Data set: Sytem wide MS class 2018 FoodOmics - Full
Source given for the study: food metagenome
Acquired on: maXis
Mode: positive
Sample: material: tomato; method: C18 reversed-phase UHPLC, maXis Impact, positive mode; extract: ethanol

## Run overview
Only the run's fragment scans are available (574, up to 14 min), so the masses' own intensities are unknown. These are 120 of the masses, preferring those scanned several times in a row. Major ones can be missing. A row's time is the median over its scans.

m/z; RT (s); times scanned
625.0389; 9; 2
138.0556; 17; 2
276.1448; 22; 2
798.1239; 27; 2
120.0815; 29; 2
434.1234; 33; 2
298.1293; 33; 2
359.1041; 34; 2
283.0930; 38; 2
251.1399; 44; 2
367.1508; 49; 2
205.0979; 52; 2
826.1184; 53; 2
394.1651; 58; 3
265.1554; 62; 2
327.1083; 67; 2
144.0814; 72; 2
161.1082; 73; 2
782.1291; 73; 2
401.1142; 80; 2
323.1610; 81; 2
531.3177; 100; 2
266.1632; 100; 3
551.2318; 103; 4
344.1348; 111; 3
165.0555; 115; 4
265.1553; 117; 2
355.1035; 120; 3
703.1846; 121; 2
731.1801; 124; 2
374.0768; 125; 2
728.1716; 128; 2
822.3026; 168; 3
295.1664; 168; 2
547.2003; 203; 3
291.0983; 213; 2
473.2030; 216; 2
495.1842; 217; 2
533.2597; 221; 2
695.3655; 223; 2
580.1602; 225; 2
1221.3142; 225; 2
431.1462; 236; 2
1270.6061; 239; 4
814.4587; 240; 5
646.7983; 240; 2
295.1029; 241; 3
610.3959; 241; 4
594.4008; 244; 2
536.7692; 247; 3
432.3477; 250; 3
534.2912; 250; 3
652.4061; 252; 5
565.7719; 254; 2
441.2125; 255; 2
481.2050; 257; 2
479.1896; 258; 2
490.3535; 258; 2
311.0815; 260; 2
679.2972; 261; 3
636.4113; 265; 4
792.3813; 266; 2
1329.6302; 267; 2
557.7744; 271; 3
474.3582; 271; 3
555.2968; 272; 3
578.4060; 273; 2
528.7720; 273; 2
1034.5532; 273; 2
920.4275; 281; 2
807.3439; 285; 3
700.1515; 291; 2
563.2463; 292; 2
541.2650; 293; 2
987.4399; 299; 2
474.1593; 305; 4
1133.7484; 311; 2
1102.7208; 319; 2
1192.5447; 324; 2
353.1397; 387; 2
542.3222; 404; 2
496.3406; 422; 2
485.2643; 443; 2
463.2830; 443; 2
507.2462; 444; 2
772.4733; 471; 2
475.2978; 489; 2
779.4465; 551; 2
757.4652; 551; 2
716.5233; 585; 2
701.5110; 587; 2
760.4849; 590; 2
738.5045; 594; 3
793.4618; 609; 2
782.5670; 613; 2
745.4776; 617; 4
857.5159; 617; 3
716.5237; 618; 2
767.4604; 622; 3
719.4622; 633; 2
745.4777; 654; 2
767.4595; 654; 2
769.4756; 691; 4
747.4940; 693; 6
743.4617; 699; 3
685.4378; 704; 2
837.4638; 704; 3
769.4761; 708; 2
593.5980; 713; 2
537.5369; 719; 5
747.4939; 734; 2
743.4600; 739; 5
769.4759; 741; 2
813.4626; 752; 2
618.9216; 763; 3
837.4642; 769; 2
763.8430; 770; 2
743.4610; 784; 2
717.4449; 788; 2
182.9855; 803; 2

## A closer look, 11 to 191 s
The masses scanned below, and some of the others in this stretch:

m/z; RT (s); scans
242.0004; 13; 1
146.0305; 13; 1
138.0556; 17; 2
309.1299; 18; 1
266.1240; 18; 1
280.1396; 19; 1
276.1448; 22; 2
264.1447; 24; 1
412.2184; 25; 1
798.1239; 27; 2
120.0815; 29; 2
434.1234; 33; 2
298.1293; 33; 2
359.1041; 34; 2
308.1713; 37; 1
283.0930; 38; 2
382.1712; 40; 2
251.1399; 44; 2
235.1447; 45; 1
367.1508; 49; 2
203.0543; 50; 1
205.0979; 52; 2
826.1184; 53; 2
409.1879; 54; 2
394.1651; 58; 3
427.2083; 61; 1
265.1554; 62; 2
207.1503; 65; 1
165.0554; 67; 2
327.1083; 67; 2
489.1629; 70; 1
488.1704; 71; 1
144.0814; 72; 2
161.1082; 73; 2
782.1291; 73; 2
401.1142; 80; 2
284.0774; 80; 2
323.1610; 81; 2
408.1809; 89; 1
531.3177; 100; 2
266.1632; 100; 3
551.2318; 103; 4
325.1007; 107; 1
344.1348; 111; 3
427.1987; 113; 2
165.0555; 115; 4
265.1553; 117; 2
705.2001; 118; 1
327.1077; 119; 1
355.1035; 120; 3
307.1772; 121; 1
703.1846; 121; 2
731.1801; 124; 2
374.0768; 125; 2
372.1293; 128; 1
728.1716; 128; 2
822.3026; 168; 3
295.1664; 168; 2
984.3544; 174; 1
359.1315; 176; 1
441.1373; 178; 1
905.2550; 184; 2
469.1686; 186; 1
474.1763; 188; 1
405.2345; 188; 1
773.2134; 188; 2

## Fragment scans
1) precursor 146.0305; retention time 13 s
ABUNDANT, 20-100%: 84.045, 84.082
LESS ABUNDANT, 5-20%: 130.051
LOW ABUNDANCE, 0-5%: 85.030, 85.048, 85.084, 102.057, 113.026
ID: No annotation.

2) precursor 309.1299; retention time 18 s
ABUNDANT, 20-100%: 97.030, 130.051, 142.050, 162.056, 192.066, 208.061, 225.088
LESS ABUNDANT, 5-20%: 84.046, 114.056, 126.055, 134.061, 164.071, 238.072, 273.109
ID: C11H21N2O8+; most likely C11H20N2O8 as [M+H]+. No structure assigned. Confidence 0.95. Class: Carboxylic acids and derivatives.
Peaks:
m/z 273.109 C11H17N2O6+ (loss of 2 H2O)
m/z 238.072 C11H12NO5+
m/z 225.088 C10H13N2O4+
m/z 208.061 C10H10NO4+
m/z 192.066 C10H10NO3+
m/z 164.071 C9H10NO2+
m/z 162.056 C9H8NO2+
m/z 142.050 C6H8NO3+
m/z 134.061 C8H8NO+
m/z 130.051 C5H8NO3+
m/z 126.055 C6H8NO2+
m/z 114.056 C5H8NO2+
m/z 97.030 C5H5O2+
m/z 84.046 C4H6NO+
Ranked candidates for C11H20N2O8 [M+H]+:
0.45 NC(=O)CCC(NCC(=O)C(O)C(O)C(O)CO)C(=O)O
0.03 NC(=O)CCC(NC(C=O)C(O)C(O)C(O)CO)C(=O)O (in silico)
0.52 something else

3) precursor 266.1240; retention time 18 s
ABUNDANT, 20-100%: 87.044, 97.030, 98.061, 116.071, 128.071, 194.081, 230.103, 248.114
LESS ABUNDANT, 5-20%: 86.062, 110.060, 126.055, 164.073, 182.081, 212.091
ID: C10H20NO7+; most likely C10H19NO7 as [M+H]+. No structure assigned. Confidence 0.98. Class: Carboxylic acids and derivatives.
Peaks:
m/z 248.114 C10H18NO6+ (loss of H2O)
m/z 230.103 C10H16NO5+ (loss of 2 H2O)
m/z 194.081 C10H12NO3+
m/z 128.071 C6H10NO2+
m/z 126.055 C6H8NO2+
m/z 116.071 C5H10NO2+
m/z 110.060 C6H8NO+
m/z 98.061 C5H8NO+
m/z 87.044 C4H7O2+
Ranked candidates for C10H19NO7 [M+H]+:
0.30 1-[(3-carboxypropyl)amino]-1-deoxy-fructofuranose, O=C(O)CCCNCC1(O)OC(CO)C(O)C1O
0.09 O=C(O)CCCNCC1(O)OCC(O)C(O)C1O
0.06 O=C(O)CCCNC1C(O)OC(CO)C(O)C1O
0.04 O=C(O)CCCNCC(=O)C(O)C(O)C(O)CO
0.03 O=C(O)CCCNCC1OC(O)(CO)C(O)C1O
0.48 something else

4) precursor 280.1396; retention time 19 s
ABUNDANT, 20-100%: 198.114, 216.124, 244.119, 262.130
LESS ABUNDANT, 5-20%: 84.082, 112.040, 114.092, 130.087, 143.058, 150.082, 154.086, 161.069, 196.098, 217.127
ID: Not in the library, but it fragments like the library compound (CC(C)(C)C(N)C(=O)OCC(=O)C(O)C(O)C(O)CO) offset by -14.0157 = -CH2. Likely C11H21NO7, observed as [M+H]+. Treat the relationship as a lead only.
Peaks:
m/z 262.130 C11H20NO6+ (loss of H2O)
m/z 244.119 C11H18NO5+ (loss of 2 H2O)
m/z 216.124 C10H18NO4+ (loss of CH2O2 + H2O)
m/z 198.114 C10H16NO3+
m/z 196.098 C10H14NO3+
m/z 154.086 C8H12NO2+
m/z 130.087 C6H12NO2+
m/z 114.092 C6H12NO+
m/z 84.082 C5H10N+

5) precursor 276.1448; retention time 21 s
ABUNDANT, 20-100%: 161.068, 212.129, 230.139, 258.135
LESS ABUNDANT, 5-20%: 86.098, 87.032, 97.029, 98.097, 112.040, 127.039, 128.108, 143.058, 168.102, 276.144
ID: The ion is C12H22NO6+. Confidence 1.00. Class: Carboxylic acids and derivatives.
Peaks:
m/z 276.144 C12H22NO6+ precursor
m/z 258.135 C12H20NO5+ (loss of H2O)
m/z 230.139 C11H20NO4+ (loss of CH2O2)
m/z 212.129 C11H18NO3+ (loss of CH2O2 + H2O)
m/z 168.102 C9H14NO2+
m/z 128.108 C7H14NO+
m/z 127.039 C6H7O3+
m/z 112.040 C5H6NO2+
m/z 98.097 C6H12N+
m/z 97.029 C5H5O2+

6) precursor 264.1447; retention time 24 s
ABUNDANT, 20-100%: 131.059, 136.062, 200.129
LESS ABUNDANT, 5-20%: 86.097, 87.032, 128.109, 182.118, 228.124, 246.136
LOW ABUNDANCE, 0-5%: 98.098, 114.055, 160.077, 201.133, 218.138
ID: C11H22NO6+; most likely C11H21NO6 as [M+H]+. No structure assigned. Confidence 0.98. Class: Carboxylic acids and derivatives.
Peaks:
m/z 246.136 C11H20NO5+ (loss of H2O)
m/z 228.124 C11H18NO4+ (loss of 2 H2O)
m/z 200.129 C10H18NO3+ (loss of CH2O2 + H2O)
m/z 182.118 C10H16NO2+
m/z 160.077 C10H10NO+
m/z 136.062 C4H10NO4+
m/z 114.055 C5H8NO2+
m/z 86.097 C5H12N+
Ranked candidates for C11H21NO6 [M+H]+:
0.19 CC(C)CC(NCC(=O)C(O)C(O)CO)C(=O)O
0.16 CC(C)CC(NCC1(O)OCC(O)C1O)C(=O)O (in silico)
0.65 something else

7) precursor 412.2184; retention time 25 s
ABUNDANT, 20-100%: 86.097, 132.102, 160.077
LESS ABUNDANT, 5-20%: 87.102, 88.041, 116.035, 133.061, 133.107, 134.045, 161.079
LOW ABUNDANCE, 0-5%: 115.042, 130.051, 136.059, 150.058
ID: Fragments with one fitting formula: 116.035 C4H6NO3+, 86.097 C5H12N+. Possible markers: 86.097 (leucine or isoleucine immonium).

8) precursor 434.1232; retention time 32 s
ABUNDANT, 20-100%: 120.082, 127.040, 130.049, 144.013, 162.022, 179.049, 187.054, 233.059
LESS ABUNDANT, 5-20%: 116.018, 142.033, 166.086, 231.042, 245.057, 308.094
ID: C16H24N3O9S+; most likely C16H23N3O9S as [M+H]+. No structure assigned. Confidence 0.96. Class: Carboxylic acids and derivatives.
Peaks:
m/z 187.054 C7H11N2O2S+
m/z 166.086 C9H12NO2+
m/z 144.013 C5H6NO2S+
m/z 142.033 C6H8NOS+
m/z 127.040 C6H7O3+
m/z 120.082 C8H10N+

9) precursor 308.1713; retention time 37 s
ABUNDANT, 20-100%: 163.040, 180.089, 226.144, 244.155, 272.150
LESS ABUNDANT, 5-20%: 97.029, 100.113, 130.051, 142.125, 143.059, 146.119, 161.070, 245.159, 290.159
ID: C13H26NO7+; most likely C13H25NO7 as [M+H]+. No structure assigned. Confidence 0.86.
Peaks:
m/z 272.150 C13H22NO5+ (loss of 2 H2O)
m/z 244.155 C12H22NO4+ (loss of CH2O2 + H2O)
m/z 226.144 C12H20NO3+
m/z 163.040 C9H7O3+
m/z 130.051 C5H8NO3+
m/z 100.113 C6H14N+
m/z 97.029 C5H5O2+

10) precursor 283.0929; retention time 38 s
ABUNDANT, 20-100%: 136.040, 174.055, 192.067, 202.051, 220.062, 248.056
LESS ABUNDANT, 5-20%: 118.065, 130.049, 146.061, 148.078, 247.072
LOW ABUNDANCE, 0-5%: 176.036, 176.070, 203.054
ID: The ion is C12H15N2O6+. Confidence 0.99. Class: Carboxylic acids and derivatives.
Peaks:
m/z 248.056 C12H10NO5+ (loss of H2O + NH3)
m/z 247.072 C12H11N2O4+ (loss of 2 H2O)
m/z 220.062 C11H10NO4+ (loss of CH5NO2)
m/z 202.051 C11H8NO3+
m/z 192.067 C10H10NO3+ (loss of C2H5NO3)
m/z 176.036 C9H6NO3+
m/z 174.055 C10H8NO2+
m/z 146.061 C9H8NO+
m/z 136.040 C7H6NO2+
m/z 118.065 C8H8N+

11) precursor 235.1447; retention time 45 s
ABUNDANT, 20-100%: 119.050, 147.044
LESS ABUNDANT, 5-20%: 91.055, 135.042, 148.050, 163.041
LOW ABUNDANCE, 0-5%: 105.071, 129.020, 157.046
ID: Tentatively Coumaroyl putrescin, NCCCCNC(=O)C=Cc1ccc(O)cc1 (C13H18N2O2, [M+H]+). Confidence 0.57. Class: Cinnamic acids and derivatives.
Peaks:
m/z 147.044 C9H7O2+ (loss of C4H12N2)
m/z 119.050 C8H7O+
m/z 105.071 C8H9+
m/z 91.055 C7H7+
Ranked candidates for C13H18N2O2 [M+H]+:
0.57 Coumaroyl putrescin, NCCCCNC(=O)C=Cc1ccc(O)cc1
0.43 something else

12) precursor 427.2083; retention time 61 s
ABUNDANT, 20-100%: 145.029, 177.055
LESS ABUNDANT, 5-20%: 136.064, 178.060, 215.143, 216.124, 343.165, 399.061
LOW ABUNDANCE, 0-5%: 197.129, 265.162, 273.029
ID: C20H31N2O8+; most likely C20H30N2O8 as [M+H]+. No structure assigned. Confidence 0.92. Class: Cinnamic acids and derivatives.
Peaks:
m/z 343.165 C19H23N2O4+
m/z 216.124 C10H18NO4+
m/z 215.143 C15H19O+
m/z 197.129 C10H17N2O2+
m/z 177.055 C10H9O3+
m/z 145.029 C9H5O2+
Ranked candidates for C20H30N2O8 [M+H]+:
0.21 COc1cc(C=CC(=O)NCCCCNCC(=O)C(O)C(O)C(O)CO)ccc1O (in silico)
0.79 something else

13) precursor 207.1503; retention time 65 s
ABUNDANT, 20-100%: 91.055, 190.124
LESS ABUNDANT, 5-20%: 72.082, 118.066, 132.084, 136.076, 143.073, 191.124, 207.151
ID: C12H19N2O+; most likely C12H18N2O as [M+H]+. No structure assigned. Confidence 0.99. Class: Benzene and substituted derivatives.
Peaks:
m/z 207.151 C12H19N2O+ precursor
m/z 190.124 C12H16NO+ (loss of NH3)
m/z 143.073 C10H9N+•
m/z 136.076 C8H10NO+ (loss of C4H9N)
m/z 118.066 C8H8N+ (loss of C4H11NO)
m/z 91.055 C7H7+
m/z 72.082 C4H10N+
Ranked candidates for C12H18N2O [M+H]+:
0.21 N-(4-aminobutyl)-2-phenylacetamide, NCCCCNC(=O)Cc1ccccc1 (in silico)
0.79 something else

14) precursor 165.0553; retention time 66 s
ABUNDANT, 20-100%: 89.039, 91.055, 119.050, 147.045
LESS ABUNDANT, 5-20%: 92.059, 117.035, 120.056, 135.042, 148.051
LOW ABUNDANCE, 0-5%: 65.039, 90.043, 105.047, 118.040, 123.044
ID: The ion is C9H9O3+. Confidence 1.00. Class: Cinnamic acids and derivatives.
Peaks:
m/z 147.045 C9H7O2+ (loss of H2O)
m/z 119.050 C8H7O+ (loss of CH2O2)
m/z 117.035 C8H5O+ (loss of CH4O2)
m/z 91.055 C7H7+ (loss of C2H2O3)
m/z 89.039 C7H5+ (loss of C2H4O3)
m/z 65.039 C5H5+

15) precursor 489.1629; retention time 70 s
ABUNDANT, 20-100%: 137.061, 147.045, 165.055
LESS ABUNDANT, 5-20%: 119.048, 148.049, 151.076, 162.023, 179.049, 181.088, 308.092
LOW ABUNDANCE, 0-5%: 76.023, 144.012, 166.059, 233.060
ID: C21H29O13+; most likely C21H28O13 as [M+H]+. No structure assigned. Confidence 0.88.
Peaks:
m/z 308.092 C15H16O7+•
m/z 233.060 C16H9O2+
m/z 165.055 C9H9O3+
m/z 151.076 C9H11O2+
m/z 147.045 C9H7O2+
m/z 137.061 C8H9O2+

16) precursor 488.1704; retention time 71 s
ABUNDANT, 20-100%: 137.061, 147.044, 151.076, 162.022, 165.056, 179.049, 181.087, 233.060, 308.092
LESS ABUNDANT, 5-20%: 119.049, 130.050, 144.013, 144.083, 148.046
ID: C20H30N3O9S+; most likely C20H29N3O9S as [M+H]+. No structure assigned. Confidence 0.94. Class: Carboxylic acids and derivatives.
Peaks:
m/z 181.087 C10H13O3+
m/z 179.049 C5H11N2O3S+
m/z 165.056 C9H9O3+
m/z 162.022 C5H8NO3S+
m/z 151.076 C9H11O2+
m/z 147.044 C9H7O2+
m/z 137.061 C8H9O2+
m/z 130.050 C5H8NO3+
m/z 119.049 C8H7O+
Ranked candidates for C20H29N3O9S [M+H]+:
0.18 COc1cc(C(CCO)SCC(NC(=O)CCC(N)C(=O)O)C(=O)NCC(=O)O)ccc1O (in silico)
0.06 COc1cc(CC(CO)SCC(NC(=O)CCC(N)C(=O)O)C(=O)NCC(=O)O)ccc1O
0.76 something else

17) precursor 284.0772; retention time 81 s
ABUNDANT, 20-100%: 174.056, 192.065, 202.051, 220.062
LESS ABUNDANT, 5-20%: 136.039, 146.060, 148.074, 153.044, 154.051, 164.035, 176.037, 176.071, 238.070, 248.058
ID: C12H14NO7+; most likely C12H13NO7 as [M+H]+. No structure assigned. Confidence 0.97. Class: Carboxylic acids and derivatives.
Peaks:
m/z 220.062 C11H10NO4+ (loss of CH2O2 + H2O)
m/z 202.051 C11H8NO3+
m/z 192.065 C10H10NO3+ (loss of C2H4O4)
m/z 176.071 C10H10NO2+
m/z 174.056 C10H8NO2+
m/z 164.035 C8H6NO3+
m/z 154.051 C7H8NO3+
m/z 146.060 C9H8NO+
m/z 136.039 C7H6NO2+
Ranked candidates for C12H13NO7 [M+H]+:
0.21 O=C(O)CCC(Nc1cc(C(=O)O)ccc1O)C(=O)O
0.04 O=C(O)CCC(Nc1c(O)cccc1C(=O)O)C(=O)O
0.75 something else

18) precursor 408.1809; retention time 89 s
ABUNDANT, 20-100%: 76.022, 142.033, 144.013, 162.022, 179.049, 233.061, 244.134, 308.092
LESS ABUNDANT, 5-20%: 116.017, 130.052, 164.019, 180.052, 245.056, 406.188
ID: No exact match. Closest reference: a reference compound, CCCCCCCCCC(=O)NC(CCC(=O)NC(CS)C(=O)NCC(=O)O)C(=O)O ([M+H]+ 462.2268), shifted by -54.0470 (-C4H6). Formula C16H29N3O7S, [M+H]+. Treat the relationship as a lead only.
Peaks:
m/z 308.092 C10H18N3O6S+
m/z 233.061 C8H13N2O4S+
m/z 144.013 C5H6NO2S+
m/z 142.033 C6H8NOS+
m/z 116.017 C4H6NOS+
m/z 76.022 C2H6NS+

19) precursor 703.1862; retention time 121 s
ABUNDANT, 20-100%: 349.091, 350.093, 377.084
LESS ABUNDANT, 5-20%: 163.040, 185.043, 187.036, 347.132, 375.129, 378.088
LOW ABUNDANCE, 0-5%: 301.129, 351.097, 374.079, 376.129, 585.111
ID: C31H36NaO17+; most likely C31H36O17 as [M+Na]+. No structure assigned. Confidence 0.94.
Peaks:
m/z 349.091 C15H18NaO8+
m/z 347.132 C13H24NaO9+
m/z 185.043 C6H10NaO5+
m/z 163.040 C9H7O3+

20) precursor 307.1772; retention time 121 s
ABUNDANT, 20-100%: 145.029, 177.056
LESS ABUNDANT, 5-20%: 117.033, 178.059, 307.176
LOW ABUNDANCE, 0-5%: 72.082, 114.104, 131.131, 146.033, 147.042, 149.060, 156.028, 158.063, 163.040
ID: Tentative: Feruloyl agmatine (C15H22N4O3, [M+H]+), COc1cc(C=CC(=O)NCCCCN=C(N)N)ccc1O, or a close isomer. (Cinnamic acids and derivatives).
Peaks:
m/z 307.176 C15H23N4O3+ precursor
m/z 177.056 C10H9O3+
m/z 145.029 C9H5O2+
m/z 114.104 C5H12N3+
m/z 72.082 C4H10N+

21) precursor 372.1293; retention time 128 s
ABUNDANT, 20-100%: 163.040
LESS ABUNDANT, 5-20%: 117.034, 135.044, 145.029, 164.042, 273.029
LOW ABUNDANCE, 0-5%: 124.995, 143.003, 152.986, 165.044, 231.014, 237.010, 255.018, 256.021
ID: C16H22NO9+; most likely C16H18O9 as [M+NH4]+. No structure assigned. Confidence 0.98. Class: Cinnamic acids and derivatives.
Peaks:
m/z 163.040 C9H7O3+
m/z 145.029 C9H5O2+
m/z 135.044 C8H7O2+
m/z 117.034 C8H5O+
Ranked candidates for C16H18O9 [M+NH4]+:
0.10 Chlorogenic Acid, O=C(C=Cc1ccc(O)c(O)c1)OC1CC(O)(C(=O)O)CC(O)C1O
0.90 something else

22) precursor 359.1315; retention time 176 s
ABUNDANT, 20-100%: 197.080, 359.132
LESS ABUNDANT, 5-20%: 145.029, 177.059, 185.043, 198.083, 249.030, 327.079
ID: C14H24NaO9+; most likely C14H24O9 as [M+Na]+. No structure assigned. Confidence 0.97.
Peaks:
m/z 359.132 C14H24NaO9+ precursor
m/z 197.080 C8H14NaO4+
m/z 185.043 C6H10NaO5+
m/z 145.029 C9H5O2+

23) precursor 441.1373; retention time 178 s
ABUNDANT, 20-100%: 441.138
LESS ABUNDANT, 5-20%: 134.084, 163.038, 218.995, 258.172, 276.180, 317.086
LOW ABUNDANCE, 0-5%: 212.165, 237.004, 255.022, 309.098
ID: C18H26NaO11+; most likely C18H26O11 as [M+Na]+. No structure assigned.

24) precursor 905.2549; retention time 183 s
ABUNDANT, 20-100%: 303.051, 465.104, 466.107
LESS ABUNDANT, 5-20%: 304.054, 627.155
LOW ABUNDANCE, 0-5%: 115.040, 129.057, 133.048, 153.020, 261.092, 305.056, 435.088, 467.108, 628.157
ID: C38H49O25+; most likely C38H48O25 as [M+H]+. No structure assigned. Confidence 0.97. Class: Flavonoids.
Peaks:
m/z 465.104 C21H21O12+
m/z 303.051 C15H11O7+

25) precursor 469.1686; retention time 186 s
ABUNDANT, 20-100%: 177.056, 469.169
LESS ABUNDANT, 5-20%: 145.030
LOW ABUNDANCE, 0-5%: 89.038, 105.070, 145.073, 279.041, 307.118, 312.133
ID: Tentative composition C20H30NaO11+. Confidence 0.64.
Peaks:
m/z 469.169 C20H30NaO11+ precursor
m/z 177.056 C10H9O3+
m/z 145.030 C9H5O2+
m/z 105.070 C8H9+

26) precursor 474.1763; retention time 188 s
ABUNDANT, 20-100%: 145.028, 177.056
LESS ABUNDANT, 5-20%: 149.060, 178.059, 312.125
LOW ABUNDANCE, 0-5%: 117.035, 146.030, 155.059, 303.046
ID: Tentative composition C24H28NO9+. Confidence 0.88.
Peaks:
m/z 312.125 C18H18NO4+
m/z 177.056 C10H9O3+
m/z 149.060 C9H9O2+
m/z 145.028 C9H5O2+

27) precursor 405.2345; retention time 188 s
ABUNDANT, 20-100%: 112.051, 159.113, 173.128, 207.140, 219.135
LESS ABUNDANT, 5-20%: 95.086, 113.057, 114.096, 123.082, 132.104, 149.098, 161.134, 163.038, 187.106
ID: Tentative composition C17H33N4O7+. Confidence 0.56.
Peaks:
m/z 219.135 C9H19N2O4+
m/z 207.140 C13H19O2+
m/z 163.038 C7H5N3O2+•
m/z 159.113 C7H15N2O2+
m/z 149.098 C10H13O+
m/z 112.051 C4H6N3O+
m/z 95.086 C7H11+

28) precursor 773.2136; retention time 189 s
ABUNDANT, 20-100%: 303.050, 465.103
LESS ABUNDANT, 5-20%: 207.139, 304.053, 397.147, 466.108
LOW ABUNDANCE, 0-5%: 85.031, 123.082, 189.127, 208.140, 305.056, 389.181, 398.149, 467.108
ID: [M+H]+ of C33H40O21; a weak lead is CC1OC(OCC2OC(Oc3cc(O)c4c(=O)c(OC5OC(CO)C(O)C(O)C5O)c(-c5ccc(O)c(O)c5)oc4c3)C(O)C(O)C2O)C(O)C(O)C1O or something close to it. Confidence 0.53. Class: Flavonoids.
Peaks:
m/z 465.103 C21H21O12+
m/z 303.050 C15H11O7+
m/z 207.139 C13H19O2+

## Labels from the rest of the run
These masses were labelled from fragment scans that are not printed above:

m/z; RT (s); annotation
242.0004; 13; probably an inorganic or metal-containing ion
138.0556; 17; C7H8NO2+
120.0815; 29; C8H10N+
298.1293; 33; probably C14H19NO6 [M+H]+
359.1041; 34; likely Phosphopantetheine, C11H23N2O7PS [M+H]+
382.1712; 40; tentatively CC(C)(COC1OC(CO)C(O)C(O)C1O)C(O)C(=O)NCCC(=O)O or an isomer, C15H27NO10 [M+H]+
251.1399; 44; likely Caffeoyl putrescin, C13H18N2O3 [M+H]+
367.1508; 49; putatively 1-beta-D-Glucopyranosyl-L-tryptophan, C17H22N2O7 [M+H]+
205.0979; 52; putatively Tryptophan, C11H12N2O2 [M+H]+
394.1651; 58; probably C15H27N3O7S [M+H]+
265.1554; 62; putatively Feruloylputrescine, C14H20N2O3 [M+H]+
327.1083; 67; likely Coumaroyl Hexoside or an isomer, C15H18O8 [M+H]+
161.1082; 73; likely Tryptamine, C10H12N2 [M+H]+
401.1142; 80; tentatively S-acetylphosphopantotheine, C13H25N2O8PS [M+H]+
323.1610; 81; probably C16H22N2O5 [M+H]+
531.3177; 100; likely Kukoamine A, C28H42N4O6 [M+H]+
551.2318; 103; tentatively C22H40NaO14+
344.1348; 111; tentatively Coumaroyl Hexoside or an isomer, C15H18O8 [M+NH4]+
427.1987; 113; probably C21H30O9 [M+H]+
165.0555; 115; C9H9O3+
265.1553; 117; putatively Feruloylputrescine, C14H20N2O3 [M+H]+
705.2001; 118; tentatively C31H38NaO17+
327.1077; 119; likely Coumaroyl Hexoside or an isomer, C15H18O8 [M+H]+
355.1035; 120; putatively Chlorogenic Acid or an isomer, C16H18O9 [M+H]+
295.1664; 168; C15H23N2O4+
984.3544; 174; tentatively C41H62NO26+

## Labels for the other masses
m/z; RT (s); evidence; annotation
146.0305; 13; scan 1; unassigned
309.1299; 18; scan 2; probably C11H20N2O8 [M+H]+
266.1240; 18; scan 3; probably C10H19NO7 [M+H]+
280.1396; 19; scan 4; probably C11H21NO7 [M+H]+
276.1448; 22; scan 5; C12H22NO6+
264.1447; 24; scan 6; probably C11H21NO6 [M+H]+
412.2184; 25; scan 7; unassigned
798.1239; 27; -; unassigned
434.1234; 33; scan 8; probably C16H23N3O9S [M+H]+
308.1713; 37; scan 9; probably C13H25NO7 [M+H]+
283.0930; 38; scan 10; C12H15N2O6+
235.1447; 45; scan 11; tentatively Coumaroyl putrescin, C13H18N2O2 [M+H]+
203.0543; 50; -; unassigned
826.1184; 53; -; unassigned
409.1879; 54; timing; probably [2M+H]+ of the molecule that gives 205.0979 (putatively Tryptophan)
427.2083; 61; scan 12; probably C20H30N2O8 [M+H]+
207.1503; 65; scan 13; probably C12H18N2O [M+H]+
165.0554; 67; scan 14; C9H9O3+
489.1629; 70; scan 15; probably C21H28O13 [M+H]+
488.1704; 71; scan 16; probably C20H29N3O9S [M+H]+
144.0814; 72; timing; probably [M+H-NH3]+ of the molecule that gives 161.1082 (likely Tryptamine)
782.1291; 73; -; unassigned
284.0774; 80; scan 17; probably C12H13NO7 [M+H]+
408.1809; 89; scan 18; probably C16H29N3O7S [M+H]+
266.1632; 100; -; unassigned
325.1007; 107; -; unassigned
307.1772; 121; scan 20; tentatively Feruloyl agmatine or an isomer, C15H22N4O3 [M+H]+
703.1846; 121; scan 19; probably C31H36O17 [M+Na]+
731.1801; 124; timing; probably [2M+Na]+ of the molecule that gives 355.1035 (putatively Chlorogenic Acid or an isomer)
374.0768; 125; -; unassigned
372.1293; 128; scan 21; probably C16H18O9 [M+NH4]+
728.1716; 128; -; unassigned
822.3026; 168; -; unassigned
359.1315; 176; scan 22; probably C14H24O9 [M+Na]+
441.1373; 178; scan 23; probably C18H26O11 [M+Na]+
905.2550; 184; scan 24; probably C38H48O25 [M+H]+
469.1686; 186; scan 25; tentatively C20H30NaO11+
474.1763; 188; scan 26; tentatively C24H28NO9+
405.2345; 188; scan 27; tentatively C17H33N4O7+
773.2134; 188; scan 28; tentatively CC1OC(OCC2OC(Oc3cc(O)c4c(=O)c(OC5OC(CO)C(O)C(O)C5O)c(-c5ccc(O)c(O)c5)oc4c3)C(O)C(O)C2O)C(O)C(O)C1O or an isomer, C33H40O21 [M+H]+

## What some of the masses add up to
- At 52 s, 2 masses probably come from one molecule, putatively Tryptophan (C11H12N2O2): 205.0979 [M+H]+ and 409.1879 [2M+H]+.
- At 73 s, 2 masses probably come from one molecule, likely Tryptamine (C10H12N2): 161.1082 [M+H]+ and 144.0814 [M+H-NH3]+.
- At 120 s, 2 masses probably come from one molecule, putatively Chlorogenic Acid or an isomer (C16H18O9): 355.1035 [M+H]+ and 731.1801 [2M+Na]+.